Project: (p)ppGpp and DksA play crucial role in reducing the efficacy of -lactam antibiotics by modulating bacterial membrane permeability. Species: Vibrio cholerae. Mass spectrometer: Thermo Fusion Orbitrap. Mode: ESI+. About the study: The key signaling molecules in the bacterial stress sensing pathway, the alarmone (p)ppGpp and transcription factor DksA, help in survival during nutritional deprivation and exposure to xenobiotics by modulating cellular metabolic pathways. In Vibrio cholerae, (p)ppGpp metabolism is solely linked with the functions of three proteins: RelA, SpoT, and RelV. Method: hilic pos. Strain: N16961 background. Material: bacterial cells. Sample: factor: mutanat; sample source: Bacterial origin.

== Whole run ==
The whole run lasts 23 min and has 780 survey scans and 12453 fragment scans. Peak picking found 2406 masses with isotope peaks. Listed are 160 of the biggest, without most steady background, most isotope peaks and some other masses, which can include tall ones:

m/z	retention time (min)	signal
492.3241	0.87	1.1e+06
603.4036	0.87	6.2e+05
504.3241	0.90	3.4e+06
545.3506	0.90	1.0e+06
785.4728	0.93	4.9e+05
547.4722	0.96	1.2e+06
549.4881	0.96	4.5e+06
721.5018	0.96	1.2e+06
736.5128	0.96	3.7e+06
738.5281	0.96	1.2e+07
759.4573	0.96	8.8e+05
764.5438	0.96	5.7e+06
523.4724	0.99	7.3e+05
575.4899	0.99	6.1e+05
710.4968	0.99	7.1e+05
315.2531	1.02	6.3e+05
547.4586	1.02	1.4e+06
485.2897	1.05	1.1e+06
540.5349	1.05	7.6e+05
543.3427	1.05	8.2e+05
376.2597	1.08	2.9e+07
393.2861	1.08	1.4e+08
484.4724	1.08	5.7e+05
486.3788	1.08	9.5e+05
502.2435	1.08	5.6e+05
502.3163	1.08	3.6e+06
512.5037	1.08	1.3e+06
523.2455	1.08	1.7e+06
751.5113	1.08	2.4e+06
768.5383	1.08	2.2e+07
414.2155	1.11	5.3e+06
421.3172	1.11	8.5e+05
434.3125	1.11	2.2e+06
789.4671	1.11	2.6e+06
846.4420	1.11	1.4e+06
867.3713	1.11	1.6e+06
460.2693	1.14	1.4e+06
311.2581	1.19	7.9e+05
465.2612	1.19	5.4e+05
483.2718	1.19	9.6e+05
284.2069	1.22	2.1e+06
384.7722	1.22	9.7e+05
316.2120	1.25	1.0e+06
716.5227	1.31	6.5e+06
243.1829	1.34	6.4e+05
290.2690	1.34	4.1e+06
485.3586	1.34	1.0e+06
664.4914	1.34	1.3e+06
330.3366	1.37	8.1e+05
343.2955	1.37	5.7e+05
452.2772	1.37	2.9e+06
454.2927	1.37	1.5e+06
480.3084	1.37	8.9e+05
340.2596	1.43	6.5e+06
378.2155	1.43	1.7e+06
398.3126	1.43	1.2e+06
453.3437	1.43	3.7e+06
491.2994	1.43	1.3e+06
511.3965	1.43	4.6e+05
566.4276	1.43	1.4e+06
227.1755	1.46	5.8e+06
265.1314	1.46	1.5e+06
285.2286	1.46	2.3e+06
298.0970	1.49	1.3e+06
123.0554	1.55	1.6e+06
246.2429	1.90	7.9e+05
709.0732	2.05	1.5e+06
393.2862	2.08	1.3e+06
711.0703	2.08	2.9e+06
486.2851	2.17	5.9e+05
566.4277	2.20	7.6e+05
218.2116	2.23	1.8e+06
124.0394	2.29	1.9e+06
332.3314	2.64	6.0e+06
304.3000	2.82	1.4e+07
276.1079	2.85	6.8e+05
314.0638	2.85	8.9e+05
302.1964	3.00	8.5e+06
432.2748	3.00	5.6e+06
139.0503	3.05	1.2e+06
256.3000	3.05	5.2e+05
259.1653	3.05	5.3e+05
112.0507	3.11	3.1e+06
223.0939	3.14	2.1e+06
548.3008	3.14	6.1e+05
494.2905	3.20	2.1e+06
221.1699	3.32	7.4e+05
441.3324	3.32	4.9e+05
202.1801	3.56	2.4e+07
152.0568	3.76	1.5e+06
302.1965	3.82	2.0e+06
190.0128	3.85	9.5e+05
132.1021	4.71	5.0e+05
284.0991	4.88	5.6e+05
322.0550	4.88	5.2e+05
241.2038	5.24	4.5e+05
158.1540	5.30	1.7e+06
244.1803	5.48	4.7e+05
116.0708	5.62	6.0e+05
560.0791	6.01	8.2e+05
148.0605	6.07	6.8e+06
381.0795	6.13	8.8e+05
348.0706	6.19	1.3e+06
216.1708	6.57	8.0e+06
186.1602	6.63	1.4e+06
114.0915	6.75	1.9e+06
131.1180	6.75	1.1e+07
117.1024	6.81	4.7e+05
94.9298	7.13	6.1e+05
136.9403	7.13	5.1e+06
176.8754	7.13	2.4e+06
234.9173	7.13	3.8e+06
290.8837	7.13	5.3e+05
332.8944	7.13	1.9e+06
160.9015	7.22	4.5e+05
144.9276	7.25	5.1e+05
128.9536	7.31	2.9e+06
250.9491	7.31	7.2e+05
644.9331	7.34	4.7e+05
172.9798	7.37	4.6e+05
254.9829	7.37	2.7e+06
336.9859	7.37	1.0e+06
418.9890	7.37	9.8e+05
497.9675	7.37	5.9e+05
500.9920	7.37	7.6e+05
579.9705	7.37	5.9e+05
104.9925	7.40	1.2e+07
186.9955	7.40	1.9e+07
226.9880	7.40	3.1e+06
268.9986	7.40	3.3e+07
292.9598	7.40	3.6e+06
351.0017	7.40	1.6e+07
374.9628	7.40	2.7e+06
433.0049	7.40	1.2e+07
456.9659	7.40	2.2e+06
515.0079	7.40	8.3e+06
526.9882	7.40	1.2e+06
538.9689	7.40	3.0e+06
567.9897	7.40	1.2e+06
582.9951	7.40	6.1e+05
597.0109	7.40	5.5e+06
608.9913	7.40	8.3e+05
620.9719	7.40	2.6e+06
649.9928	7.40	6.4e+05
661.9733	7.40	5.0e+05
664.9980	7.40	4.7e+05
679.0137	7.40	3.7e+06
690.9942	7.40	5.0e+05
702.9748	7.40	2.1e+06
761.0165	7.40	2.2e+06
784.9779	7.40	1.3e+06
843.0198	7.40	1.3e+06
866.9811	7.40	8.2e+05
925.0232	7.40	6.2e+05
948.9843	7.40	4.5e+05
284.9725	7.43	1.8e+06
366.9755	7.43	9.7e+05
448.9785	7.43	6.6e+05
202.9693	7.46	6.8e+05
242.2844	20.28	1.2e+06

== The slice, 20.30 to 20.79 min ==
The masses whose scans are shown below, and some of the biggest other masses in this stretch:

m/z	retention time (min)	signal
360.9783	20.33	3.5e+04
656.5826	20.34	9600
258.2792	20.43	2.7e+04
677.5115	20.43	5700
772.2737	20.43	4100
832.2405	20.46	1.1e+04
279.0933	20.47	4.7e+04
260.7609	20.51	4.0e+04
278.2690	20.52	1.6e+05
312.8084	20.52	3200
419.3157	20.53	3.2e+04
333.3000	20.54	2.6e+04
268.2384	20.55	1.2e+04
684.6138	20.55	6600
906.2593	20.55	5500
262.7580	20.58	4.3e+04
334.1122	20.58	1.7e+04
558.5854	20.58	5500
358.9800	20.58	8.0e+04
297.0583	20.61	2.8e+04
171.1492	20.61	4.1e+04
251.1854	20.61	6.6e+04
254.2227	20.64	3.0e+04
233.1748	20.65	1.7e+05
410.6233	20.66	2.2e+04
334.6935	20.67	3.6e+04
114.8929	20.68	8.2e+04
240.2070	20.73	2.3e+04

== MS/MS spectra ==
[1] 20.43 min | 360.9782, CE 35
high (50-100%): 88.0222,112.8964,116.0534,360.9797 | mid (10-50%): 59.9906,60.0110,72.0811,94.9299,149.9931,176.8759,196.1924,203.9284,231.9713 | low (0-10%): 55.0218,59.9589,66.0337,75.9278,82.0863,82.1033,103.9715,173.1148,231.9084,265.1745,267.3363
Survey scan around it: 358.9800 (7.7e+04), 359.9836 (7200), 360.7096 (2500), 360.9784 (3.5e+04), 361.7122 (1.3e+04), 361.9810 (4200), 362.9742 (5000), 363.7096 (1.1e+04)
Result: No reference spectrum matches. No formula scored well.

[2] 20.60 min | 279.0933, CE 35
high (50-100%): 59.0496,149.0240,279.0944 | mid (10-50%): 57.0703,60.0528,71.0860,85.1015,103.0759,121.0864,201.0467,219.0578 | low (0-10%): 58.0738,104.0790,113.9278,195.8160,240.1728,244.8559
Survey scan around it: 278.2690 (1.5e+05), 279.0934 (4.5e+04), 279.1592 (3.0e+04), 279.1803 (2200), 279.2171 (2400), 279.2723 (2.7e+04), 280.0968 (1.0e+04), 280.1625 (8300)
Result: Ion formula probably C18H16OP+. The spectrum may be mixed.

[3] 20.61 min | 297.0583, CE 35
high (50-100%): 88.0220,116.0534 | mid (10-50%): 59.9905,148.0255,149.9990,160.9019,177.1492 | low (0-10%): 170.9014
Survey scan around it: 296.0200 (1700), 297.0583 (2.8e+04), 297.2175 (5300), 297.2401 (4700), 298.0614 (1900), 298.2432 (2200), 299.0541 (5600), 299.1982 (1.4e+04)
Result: Ion formula probably C9H17N2O5S2+. Estimated probability 0.87.
Peaks:
59.9905 CH2NS+
88.0220 C3H6NS+
116.0534 C5H10NS+

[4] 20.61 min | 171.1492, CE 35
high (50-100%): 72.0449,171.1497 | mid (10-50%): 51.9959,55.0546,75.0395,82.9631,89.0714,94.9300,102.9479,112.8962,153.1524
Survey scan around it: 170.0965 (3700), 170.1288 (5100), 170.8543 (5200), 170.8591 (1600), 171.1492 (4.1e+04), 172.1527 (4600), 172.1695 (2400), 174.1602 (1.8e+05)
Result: C9H19N2O+; most likely C9H18N2O as [M+H]+. No structure assigned. Estimated probability 0.86.
Structure candidates for C9H18N2O [M+H]+, most likely first:
48% 3-Cyclohexyl-1,1-dimethylurea, CN(C)C(=O)NC1CCCCC1
52% none of these
Peaks:
55.0546 C4H7+
72.0449 C3H6NO+ (C6H13N lost)
89.0714 C3H9N2O+ (C6H10 lost)
171.1497 precursor

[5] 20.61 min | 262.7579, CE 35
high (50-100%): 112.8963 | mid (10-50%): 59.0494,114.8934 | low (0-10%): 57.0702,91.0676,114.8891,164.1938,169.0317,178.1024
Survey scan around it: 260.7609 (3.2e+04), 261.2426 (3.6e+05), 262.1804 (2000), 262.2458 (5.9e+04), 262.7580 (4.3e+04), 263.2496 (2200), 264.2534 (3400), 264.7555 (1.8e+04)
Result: Likely inorganic or metal-containing ion. Estimated probability 0.80. The spectrum may be mixed.

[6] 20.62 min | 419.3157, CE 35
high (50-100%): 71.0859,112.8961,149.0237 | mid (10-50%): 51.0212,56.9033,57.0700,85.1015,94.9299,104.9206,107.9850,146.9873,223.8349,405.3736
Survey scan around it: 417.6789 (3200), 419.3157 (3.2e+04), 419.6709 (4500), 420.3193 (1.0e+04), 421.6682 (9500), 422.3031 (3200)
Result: Ion formula probably C26H43O4+. A better scan would help confirm this. Some main peaks are unassigned, so the spectrum may be mixed.

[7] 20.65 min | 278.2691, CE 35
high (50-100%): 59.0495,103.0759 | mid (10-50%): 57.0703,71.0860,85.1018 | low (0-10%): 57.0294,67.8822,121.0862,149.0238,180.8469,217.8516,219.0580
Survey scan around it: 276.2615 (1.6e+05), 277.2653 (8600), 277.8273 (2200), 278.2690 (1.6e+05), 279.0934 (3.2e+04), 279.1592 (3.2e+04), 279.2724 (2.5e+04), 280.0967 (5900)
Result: Tentatively 1-[2-(2-methoxyethoxy)ethoxy]decane, CCCCCCCCCCOCCOCCOC or a related isomer (C15H32O3, [M+NH4]+). Estimated probability 0.52.
Peaks:
57.0703 C4H9+
59.0495 C3H7O+
71.0860 C5H11+
85.1018 C6H13+
103.0759 C5H11O2+
121.0862 C5H13O3+

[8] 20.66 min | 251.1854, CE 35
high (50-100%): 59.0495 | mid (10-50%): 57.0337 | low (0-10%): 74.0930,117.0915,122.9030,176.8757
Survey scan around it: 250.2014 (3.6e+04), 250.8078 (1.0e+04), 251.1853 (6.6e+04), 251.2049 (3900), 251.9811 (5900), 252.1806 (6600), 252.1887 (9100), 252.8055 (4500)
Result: [M+H]+ of C12H26O5; best candidate, uncertain: Tetrapropylene glycol, CC(O)COC(C)COC(C)COC(C)CO. Estimated probability 0.53. Class: Organooxygen compounds.
Structure candidates for C12H26O5 [M+H]+, most likely first:
53% Tetrapropylene glycol, CC(O)COC(C)COC(C)COC(C)CO
6% CC(O)COC(C)COCC(C)OCC(C)O
5% 1-[2-[2-(2-hydroxypropoxy)propoxy]propoxy]propan-2-ol, CC(O)COCC(C)OCC(C)OCC(C)O
5% CC(O)COCC(C)OC(C)COCC(C)O
5% 3-[3-[3-(3-hydroxypropoxy)propoxy]propoxy]propan-1-ol, OCCCOCCCOCCCOCCCO
26% none of these
Peaks:
57.0337 C3H5O+
59.0495 C3H7O+
117.0915 C6H13O2+

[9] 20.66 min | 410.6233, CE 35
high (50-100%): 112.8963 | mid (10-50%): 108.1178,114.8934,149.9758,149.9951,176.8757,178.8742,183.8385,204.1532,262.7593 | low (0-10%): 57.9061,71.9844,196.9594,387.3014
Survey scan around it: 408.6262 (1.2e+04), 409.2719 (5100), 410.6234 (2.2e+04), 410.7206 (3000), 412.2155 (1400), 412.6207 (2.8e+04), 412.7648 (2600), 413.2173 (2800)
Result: Likely inorganic or metal-containing ion. A better scan would help confirm this. Estimated probability 0.78.

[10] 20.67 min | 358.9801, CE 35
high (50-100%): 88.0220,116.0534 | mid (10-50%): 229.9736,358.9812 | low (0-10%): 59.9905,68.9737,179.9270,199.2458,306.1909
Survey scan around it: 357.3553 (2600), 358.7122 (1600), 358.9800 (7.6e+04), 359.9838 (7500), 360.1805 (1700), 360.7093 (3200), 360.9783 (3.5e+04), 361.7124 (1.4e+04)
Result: Likely aluminium adduct ion: AlC15H8O7S+. Estimated probability 0.62.

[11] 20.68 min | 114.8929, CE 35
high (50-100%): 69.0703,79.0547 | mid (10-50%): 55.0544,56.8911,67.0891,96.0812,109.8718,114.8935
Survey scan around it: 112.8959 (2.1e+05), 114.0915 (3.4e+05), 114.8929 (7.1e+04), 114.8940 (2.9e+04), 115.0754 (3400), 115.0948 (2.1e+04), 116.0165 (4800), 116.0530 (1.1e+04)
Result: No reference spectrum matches. No formula scored well.

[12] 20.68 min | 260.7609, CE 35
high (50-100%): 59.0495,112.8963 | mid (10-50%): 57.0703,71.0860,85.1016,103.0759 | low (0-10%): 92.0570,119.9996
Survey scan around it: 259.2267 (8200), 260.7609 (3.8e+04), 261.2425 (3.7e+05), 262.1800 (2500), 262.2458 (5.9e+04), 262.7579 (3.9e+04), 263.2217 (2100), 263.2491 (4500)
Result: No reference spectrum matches. No formula scored well. The spectrum may be mixed.

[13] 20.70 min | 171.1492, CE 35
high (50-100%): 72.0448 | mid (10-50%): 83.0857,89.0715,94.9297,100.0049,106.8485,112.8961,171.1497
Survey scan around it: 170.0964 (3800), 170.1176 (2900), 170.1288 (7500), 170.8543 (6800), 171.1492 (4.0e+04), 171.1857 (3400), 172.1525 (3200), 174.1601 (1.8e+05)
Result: C9H19N2O+; most likely C9H18N2O as [M+H]+. No structure assigned. Estimated probability 0.88.
Structure candidates for C9H18N2O [M+H]+, most likely first:
49% 3-Cyclohexyl-1,1-dimethylurea, CN(C)C(=O)NC1CCCCC1
51% none of these
Peaks:
72.0448 C3H6NO+ (C6H13N lost)
83.0857 C6H11+ (C3H8N2O lost)
89.0715 C3H9N2O+ (C6H10 lost)
171.1497 precursor

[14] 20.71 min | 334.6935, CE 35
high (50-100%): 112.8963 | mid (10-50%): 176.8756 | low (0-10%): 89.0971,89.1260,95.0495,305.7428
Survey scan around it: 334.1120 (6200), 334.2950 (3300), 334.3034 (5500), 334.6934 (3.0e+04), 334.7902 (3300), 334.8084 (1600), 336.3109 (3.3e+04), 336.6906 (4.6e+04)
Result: Likely inorganic or metal-containing ion. A better scan would help confirm this. Estimated probability 0.78.

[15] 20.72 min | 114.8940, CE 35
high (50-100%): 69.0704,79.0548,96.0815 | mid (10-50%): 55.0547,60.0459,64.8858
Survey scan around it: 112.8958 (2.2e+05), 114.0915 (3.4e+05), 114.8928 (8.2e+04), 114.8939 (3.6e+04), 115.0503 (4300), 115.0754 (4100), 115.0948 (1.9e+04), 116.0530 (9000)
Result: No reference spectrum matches. No formula scored well.

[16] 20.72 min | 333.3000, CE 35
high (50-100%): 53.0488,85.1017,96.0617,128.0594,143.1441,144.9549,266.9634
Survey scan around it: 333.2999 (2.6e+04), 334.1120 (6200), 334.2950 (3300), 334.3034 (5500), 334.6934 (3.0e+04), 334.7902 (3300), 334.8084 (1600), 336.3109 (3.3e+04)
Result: Ion formula probably C19H41O4+. Some main peaks are unassigned, so the spectrum may be mixed.

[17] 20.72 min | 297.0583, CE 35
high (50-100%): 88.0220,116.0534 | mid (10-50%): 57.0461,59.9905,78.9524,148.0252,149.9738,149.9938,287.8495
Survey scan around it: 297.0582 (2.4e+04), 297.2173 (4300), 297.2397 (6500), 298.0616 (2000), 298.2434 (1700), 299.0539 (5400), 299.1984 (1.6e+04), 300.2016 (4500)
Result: Ion formula probably C9H17N2O5S2+. Estimated probability 0.87.
Peaks:
59.9905 CH2NS+
88.0220 C3H6NS+
116.0534 C5H10NS+

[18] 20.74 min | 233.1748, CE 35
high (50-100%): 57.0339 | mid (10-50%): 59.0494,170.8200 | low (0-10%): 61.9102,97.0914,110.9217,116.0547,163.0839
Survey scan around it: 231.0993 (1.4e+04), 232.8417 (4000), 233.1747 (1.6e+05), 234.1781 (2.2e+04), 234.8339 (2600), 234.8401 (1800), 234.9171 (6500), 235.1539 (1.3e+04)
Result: Ion formula probably C12H25O4+. Estimated probability 0.86.
Structure candidates, most likely first:
4% CC=COCC(C)OCC(C)OCC(C)O as [M+H]+
4% Tetrapropylene glycol, CC(O)COC(C)COC(C)COC(C)CO as [M+H-H2O]+
3% CC=COC(C)COCC(C)OCC(C)O as [M+H]+ (in silico)
89% none of these
Peaks:
57.0339 C3H5O+
59.0494 C3H7O+

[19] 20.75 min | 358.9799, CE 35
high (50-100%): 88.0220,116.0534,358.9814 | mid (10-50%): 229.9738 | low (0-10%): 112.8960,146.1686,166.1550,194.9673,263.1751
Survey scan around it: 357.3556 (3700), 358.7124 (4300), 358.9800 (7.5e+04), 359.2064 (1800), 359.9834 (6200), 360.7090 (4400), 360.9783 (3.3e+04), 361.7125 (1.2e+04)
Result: Likely aluminium adduct ion: AlC15H8O7S+. Estimated probability 0.62.

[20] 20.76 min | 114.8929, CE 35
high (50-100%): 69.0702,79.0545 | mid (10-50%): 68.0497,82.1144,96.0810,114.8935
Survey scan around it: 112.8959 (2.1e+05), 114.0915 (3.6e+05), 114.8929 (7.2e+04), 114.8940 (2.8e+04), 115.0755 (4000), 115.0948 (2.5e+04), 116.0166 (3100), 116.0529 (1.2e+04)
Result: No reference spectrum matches. No formula scored well.

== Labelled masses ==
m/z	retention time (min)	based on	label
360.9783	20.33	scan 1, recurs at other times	unlabelled (perhaps background, or a peak's tail)
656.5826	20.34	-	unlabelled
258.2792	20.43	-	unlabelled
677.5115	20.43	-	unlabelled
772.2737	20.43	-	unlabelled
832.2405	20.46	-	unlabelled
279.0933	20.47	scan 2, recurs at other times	tentatively C18H16OP+ (the spectrum may be mixed) (perhaps background, or a peak's tail)
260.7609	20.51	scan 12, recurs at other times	unlabelled (perhaps background, or a peak's tail)
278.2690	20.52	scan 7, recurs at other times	tentatively 1-[2-(2-methoxyethoxy)ethoxy]decane or an isomer, C15H32O3 [M+NH4]+, usually a lab contaminant (perhaps background, or a peak's tail)
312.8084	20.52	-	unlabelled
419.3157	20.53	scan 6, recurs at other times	tentatively C26H43O4+ (the spectrum may be mixed) (perhaps background, or a peak's tail)
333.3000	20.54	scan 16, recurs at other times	tentatively C19H41O4+ (the spectrum may be mixed) (perhaps background, or a peak's tail)
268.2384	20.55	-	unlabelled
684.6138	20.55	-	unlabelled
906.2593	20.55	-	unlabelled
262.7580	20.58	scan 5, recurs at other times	probably an inorganic or metal-containing ion (perhaps background, or a peak's tail)
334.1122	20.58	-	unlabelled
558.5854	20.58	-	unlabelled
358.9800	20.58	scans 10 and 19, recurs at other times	probably an aluminium adduct ion (perhaps background, or a peak's tail)
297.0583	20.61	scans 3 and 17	tentatively C9H17N2O5S2+
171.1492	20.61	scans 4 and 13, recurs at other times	probably C9H18N2O [M+H]+ (perhaps background, or a peak's tail)
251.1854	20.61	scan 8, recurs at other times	tentatively Tetrapropylene glycol, C12H26O5 [M+H]+, usually a lab contaminant (perhaps background, or a peak's tail)
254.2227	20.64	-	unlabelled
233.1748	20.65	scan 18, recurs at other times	tentatively C12H25O4+ (perhaps background, or a peak's tail)
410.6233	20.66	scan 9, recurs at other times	probably an inorganic or metal-containing ion (perhaps background, or a peak's tail)
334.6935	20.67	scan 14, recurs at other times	probably an inorganic or metal-containing ion (perhaps background, or a peak's tail)
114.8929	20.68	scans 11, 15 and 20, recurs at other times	unlabelled (perhaps background, or a peak's tail)
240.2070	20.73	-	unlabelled